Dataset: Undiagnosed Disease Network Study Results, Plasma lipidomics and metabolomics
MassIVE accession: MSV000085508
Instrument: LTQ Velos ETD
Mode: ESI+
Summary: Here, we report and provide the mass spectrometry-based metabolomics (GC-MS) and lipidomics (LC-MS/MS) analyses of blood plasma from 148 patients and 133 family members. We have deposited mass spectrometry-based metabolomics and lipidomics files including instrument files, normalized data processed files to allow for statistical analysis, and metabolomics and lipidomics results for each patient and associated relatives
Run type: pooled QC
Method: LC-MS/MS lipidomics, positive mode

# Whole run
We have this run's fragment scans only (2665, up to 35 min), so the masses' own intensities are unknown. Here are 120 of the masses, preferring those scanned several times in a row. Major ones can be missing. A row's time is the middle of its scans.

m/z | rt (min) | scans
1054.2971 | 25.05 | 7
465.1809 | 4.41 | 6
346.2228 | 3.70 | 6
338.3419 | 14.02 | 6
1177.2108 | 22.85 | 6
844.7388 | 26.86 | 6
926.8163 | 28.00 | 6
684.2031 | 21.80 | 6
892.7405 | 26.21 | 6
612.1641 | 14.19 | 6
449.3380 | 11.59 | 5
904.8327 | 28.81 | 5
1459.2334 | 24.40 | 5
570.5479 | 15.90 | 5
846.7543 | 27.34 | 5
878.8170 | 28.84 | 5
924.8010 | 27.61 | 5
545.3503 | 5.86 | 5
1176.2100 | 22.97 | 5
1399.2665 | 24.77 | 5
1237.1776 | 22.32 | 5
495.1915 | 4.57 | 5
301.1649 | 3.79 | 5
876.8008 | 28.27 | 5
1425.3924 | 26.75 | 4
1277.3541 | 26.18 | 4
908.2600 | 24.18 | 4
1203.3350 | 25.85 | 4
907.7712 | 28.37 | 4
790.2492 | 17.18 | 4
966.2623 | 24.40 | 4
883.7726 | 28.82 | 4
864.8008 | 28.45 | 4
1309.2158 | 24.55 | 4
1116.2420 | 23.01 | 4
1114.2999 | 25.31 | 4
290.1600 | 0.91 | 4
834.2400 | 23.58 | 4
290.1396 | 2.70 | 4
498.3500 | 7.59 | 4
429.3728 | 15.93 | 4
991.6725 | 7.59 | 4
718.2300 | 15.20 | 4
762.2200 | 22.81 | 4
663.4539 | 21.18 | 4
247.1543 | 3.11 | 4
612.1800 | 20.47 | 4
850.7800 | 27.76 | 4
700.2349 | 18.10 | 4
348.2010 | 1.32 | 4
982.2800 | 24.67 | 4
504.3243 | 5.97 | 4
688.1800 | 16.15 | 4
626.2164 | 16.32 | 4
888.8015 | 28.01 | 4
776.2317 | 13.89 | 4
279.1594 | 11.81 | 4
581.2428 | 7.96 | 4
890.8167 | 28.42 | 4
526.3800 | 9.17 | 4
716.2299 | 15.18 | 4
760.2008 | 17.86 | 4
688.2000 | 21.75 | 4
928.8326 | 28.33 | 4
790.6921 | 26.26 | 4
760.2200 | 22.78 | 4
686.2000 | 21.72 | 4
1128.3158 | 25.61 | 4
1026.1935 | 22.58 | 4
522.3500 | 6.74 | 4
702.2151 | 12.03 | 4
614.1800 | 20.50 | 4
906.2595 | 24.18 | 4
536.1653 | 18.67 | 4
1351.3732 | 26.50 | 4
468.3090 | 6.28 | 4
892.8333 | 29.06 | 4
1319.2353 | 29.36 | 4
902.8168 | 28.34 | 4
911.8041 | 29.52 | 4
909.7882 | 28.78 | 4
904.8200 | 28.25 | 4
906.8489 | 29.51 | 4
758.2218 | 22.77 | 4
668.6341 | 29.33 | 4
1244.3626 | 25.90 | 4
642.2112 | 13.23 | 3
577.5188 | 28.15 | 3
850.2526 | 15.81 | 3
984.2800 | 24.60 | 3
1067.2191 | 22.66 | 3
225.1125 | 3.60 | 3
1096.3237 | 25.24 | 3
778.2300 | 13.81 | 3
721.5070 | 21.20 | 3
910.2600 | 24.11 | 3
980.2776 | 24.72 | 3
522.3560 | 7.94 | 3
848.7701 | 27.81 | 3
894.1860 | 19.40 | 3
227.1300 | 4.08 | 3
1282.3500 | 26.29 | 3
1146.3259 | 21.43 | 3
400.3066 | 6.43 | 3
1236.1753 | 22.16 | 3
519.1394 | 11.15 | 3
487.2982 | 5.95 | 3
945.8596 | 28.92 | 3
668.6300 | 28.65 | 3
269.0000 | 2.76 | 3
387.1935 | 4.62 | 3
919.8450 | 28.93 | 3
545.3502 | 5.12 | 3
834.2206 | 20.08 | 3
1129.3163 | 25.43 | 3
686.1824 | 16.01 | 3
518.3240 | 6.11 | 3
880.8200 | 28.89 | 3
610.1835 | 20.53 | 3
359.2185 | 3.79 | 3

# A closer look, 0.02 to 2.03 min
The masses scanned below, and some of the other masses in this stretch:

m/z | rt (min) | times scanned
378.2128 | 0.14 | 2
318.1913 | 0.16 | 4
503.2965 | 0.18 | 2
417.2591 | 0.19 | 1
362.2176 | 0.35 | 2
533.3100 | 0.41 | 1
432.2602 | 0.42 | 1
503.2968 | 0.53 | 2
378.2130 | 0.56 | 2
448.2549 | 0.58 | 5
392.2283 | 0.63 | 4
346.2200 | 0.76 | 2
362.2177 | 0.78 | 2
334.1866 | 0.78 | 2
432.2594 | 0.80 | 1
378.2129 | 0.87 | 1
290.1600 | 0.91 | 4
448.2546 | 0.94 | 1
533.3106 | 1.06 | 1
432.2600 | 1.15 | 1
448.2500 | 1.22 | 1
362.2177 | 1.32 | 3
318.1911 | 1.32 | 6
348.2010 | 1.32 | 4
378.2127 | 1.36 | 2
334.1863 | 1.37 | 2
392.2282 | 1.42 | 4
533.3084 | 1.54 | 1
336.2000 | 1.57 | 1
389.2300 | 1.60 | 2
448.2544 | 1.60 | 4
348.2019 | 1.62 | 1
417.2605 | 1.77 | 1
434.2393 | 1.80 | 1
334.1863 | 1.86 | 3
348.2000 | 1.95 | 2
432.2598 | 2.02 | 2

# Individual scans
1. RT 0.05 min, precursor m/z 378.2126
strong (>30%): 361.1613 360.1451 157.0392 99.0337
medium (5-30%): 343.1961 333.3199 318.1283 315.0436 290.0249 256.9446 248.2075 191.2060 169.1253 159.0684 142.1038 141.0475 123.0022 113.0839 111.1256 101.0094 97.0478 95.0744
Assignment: Formula: undetermined. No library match.

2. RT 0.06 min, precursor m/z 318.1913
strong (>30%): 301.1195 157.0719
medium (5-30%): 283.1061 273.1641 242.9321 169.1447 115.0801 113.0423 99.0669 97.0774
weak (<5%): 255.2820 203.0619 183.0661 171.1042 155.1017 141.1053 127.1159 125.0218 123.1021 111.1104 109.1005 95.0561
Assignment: The ion is C15H28NO6+. A better scan would help confirm this. Some main peaks are unassigned, so the spectrum may be mixed.

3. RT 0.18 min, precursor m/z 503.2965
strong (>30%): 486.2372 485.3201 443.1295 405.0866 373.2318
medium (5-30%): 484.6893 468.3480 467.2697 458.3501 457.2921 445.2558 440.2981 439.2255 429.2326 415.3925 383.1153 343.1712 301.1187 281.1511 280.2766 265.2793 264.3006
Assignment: Tentative composition C27H44NaO7+. A better scan would help confirm this.

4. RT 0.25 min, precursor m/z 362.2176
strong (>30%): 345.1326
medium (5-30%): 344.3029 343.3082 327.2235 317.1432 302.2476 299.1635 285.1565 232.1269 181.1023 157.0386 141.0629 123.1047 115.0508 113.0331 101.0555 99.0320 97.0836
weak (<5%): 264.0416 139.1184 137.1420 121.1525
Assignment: The ion is C17H32NO7+. A better scan would help confirm this. Some main peaks are unassigned, so the spectrum may be mixed.

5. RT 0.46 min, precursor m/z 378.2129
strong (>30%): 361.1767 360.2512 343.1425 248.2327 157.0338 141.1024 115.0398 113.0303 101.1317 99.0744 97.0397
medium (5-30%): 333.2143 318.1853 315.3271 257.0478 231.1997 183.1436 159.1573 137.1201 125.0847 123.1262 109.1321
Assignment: Low-mass fragments fit 141.1024 C7H13N2O+, 115.0398 C5H7O3+, 97.0397 C4H5N2O+. Formula: undetermined. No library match.

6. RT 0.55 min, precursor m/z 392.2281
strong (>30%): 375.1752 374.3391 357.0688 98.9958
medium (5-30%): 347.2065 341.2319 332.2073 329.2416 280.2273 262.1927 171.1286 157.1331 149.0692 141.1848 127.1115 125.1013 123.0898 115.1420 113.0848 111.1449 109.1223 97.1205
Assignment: Mass differences fit CH3NO to 347.2065, C2H4O2 to 332.2073. Formula: undetermined. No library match.

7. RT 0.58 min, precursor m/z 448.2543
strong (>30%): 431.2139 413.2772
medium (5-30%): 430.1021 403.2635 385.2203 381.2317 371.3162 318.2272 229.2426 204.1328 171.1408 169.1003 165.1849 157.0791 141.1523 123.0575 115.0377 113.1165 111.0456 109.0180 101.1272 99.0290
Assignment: Tentative composition C21H38NO9+.

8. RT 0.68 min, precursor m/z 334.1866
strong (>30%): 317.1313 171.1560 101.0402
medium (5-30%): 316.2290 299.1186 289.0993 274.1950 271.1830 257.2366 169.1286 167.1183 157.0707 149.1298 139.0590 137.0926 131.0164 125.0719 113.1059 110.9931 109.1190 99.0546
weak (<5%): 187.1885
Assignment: Low-mass fragments fit 167.1183 C9H15N2O+, 125.0719 C6H9N2O+, 99.0546 C4H7N2O+. Formula: undetermined. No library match.

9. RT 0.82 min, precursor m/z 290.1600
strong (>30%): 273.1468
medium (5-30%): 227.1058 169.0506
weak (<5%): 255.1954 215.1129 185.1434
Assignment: The ion is C13H24NO6+. A better scan would help confirm this. Some main peaks are unassigned, so the spectrum may be mixed.

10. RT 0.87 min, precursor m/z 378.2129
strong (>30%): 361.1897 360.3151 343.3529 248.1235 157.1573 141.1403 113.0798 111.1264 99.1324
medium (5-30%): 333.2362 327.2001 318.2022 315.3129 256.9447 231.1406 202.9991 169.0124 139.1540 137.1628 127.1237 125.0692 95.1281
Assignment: Tentative composition C17H32NO8+. A better scan would help confirm this.

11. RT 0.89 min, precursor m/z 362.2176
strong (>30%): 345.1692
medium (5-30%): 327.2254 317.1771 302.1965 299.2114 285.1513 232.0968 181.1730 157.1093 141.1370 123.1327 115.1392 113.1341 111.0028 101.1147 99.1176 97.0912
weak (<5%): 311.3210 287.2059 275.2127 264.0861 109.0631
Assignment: The ion is C17H32NO7+. A better scan would help confirm this. Some main peaks are unassigned, so the spectrum may be mixed.

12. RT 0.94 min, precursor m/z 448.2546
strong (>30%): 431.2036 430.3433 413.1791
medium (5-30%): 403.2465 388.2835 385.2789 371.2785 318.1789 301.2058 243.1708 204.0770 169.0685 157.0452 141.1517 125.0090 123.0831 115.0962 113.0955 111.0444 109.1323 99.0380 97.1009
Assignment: Low-mass fragments fit 111.0444 C6H7O2+, 97.1009 C7H13+. Formula: undetermined. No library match.

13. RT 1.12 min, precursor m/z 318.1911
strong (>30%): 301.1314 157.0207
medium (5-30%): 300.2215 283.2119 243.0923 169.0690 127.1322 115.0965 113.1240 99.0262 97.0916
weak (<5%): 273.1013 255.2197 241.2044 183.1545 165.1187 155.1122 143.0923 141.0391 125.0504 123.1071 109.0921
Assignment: The ion is C15H28NO6+. A better scan would help confirm this. Some main peaks are unassigned, so the spectrum may be mixed.

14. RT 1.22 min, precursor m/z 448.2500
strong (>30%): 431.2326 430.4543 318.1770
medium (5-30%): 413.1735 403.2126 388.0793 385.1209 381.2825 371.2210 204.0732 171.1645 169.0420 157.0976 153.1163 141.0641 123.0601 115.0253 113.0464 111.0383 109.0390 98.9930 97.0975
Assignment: Low-mass fragments fit 157.0976 C7H13N2O2+, 109.0390 C5H5N2O+. Formula: undetermined. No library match.

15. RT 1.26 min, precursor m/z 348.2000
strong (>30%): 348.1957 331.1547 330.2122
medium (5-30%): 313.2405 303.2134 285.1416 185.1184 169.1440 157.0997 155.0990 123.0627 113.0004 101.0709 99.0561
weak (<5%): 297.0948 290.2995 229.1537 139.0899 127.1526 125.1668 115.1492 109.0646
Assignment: Tentative composition C16H30NO7+. A better scan would help confirm this. Some main peaks are unassigned, so the spectrum may be mixed.

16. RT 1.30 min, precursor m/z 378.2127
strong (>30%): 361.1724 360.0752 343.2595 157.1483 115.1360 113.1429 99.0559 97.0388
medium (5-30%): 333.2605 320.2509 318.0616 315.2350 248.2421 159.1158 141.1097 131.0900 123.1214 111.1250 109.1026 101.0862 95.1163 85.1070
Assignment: Low-mass fragments fit 99.0559 C4H7N2O+. Formula: undetermined. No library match.

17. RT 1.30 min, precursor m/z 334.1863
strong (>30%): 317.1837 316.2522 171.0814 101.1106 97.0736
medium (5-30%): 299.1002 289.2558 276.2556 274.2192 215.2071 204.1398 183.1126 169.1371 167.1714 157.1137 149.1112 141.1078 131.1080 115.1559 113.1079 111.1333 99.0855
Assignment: Mass differences fit C8H13NO5 to 131.1080. Low-mass fragments fit 113.1079 C6H13N2+. Formula: undetermined. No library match.

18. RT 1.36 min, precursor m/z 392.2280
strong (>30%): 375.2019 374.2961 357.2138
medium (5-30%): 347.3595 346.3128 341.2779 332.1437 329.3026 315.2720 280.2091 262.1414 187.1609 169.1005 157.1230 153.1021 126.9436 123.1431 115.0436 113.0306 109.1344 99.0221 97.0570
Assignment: Mass differences fit NH3 to 375.2019. Low-mass fragments fit 169.1005 C13H13+, 157.1230 C9H17O2+. Formula: undetermined. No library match.

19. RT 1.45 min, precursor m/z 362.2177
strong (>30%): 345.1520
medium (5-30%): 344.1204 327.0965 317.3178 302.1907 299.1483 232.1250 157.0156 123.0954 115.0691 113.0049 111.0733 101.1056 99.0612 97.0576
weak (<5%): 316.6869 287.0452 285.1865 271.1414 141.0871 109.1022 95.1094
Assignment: The ion is C17H32NO7+. A better scan would help confirm this. Some main peaks are unassigned, so the spectrum may be mixed.

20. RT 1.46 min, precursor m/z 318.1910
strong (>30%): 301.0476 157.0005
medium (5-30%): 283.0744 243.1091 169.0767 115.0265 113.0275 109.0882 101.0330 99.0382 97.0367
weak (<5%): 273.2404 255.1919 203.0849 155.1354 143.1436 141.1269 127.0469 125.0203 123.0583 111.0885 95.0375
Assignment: The ion is C15H28NO6+. A better scan would help confirm this. Some main peaks are unassigned, so the spectrum may be mixed.

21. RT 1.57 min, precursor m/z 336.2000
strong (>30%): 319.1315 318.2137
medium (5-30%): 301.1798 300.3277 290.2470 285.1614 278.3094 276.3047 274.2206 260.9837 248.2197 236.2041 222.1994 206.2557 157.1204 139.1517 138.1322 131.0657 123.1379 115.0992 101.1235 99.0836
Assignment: Formula: undetermined. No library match.

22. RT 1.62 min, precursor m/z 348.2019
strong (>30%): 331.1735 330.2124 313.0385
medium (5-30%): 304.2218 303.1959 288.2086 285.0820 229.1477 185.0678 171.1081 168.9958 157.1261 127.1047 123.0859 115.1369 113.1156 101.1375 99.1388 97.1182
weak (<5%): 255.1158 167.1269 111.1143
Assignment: The ion is C16H30NO7+. A better scan would help confirm this.

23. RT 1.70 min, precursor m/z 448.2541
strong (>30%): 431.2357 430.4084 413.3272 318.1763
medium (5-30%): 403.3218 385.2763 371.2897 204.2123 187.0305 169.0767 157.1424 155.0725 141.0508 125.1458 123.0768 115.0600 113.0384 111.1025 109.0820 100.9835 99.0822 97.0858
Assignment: Low-mass fragments fit 113.0384 C9H5+. Formula: undetermined. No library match.

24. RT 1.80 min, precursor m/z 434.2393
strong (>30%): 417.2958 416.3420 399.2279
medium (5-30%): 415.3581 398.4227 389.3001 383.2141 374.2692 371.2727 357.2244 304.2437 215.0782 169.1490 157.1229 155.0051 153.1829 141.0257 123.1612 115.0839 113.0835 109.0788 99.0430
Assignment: Tentative composition C20H36NO9+. A better scan would help confirm this. Some main peaks are unassigned, so the spectrum may be mixed.

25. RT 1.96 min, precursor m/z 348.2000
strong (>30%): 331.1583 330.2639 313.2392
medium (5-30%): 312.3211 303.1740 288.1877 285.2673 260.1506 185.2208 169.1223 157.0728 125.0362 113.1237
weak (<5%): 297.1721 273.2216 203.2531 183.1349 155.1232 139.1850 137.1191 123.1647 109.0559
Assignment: Tentative composition C16H30NO7+. A better scan would help confirm this. Some main peaks are unassigned, so the spectrum may be mixed.

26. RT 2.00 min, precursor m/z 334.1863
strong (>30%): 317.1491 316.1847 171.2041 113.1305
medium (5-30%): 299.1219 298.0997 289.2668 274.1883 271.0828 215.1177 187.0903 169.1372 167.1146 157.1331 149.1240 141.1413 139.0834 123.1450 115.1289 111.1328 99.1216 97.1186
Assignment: Tentative composition C15H28NO7+. A better scan would help confirm this. Some main peaks are unassigned, so the spectrum may be mixed.

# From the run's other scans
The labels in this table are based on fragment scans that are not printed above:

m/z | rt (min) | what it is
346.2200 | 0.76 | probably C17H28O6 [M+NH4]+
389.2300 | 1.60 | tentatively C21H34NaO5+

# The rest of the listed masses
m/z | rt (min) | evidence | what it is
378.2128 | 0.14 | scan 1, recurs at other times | no label (perhaps background, or a peak's tail)
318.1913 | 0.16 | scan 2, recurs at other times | probably C15H28NO6+ (the spectrum may be mixed) (perhaps background, or a peak's tail)
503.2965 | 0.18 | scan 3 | tentatively C27H44NaO7+
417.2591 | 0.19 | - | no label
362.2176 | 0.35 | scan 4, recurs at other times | probably C17H32NO7+ (the spectrum may be mixed) (perhaps background, or a peak's tail)
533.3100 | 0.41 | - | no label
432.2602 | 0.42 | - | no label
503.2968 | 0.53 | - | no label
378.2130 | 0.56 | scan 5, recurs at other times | no label (perhaps background, or a peak's tail)
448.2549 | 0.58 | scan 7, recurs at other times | tentatively C21H38NO9+ (perhaps background, or a peak's tail)
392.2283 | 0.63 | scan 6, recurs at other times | no label (perhaps background, or a peak's tail)
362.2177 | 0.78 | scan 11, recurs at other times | probably C17H32NO7+ (the spectrum may be mixed) (perhaps background, or a peak's tail)
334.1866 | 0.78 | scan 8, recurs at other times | no label (perhaps background, or a peak's tail)
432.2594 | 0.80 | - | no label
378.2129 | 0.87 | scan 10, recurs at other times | tentatively C17H32NO8+ (perhaps background, or a peak's tail)
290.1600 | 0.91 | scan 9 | probably C13H24NO6+ (the spectrum may be mixed)
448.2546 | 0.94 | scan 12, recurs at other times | no label (perhaps background, or a peak's tail)
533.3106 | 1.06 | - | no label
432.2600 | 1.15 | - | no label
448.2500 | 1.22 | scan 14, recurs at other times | no label (perhaps background, or a peak's tail)
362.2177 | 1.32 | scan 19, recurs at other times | probably C17H32NO7+ (the spectrum may be mixed) (perhaps background, or a peak's tail)
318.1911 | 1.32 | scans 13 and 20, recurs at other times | probably C15H28NO6+ (the spectrum may be mixed) (perhaps background, or a peak's tail)
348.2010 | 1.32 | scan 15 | tentatively C16H30NO7+ (the spectrum may be mixed)
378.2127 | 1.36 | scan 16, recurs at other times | no label (perhaps background, or a peak's tail)
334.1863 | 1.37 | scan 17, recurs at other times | no label (perhaps background, or a peak's tail)
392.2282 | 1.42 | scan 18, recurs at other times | no label (perhaps background, or a peak's tail)
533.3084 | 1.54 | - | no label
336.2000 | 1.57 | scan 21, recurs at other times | no label (perhaps background, or a peak's tail)
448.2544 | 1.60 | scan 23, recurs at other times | no label (perhaps background, or a peak's tail)
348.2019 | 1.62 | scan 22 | probably C16H30NO7+
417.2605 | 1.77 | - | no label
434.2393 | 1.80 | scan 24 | tentatively C20H36NO9+ (the spectrum may be mixed)
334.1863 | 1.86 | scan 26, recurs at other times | tentatively C15H28NO7+ (the spectrum may be mixed) (perhaps background, or a peak's tail)
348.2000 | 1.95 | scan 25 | tentatively C16H30NO7+ (the spectrum may be mixed)
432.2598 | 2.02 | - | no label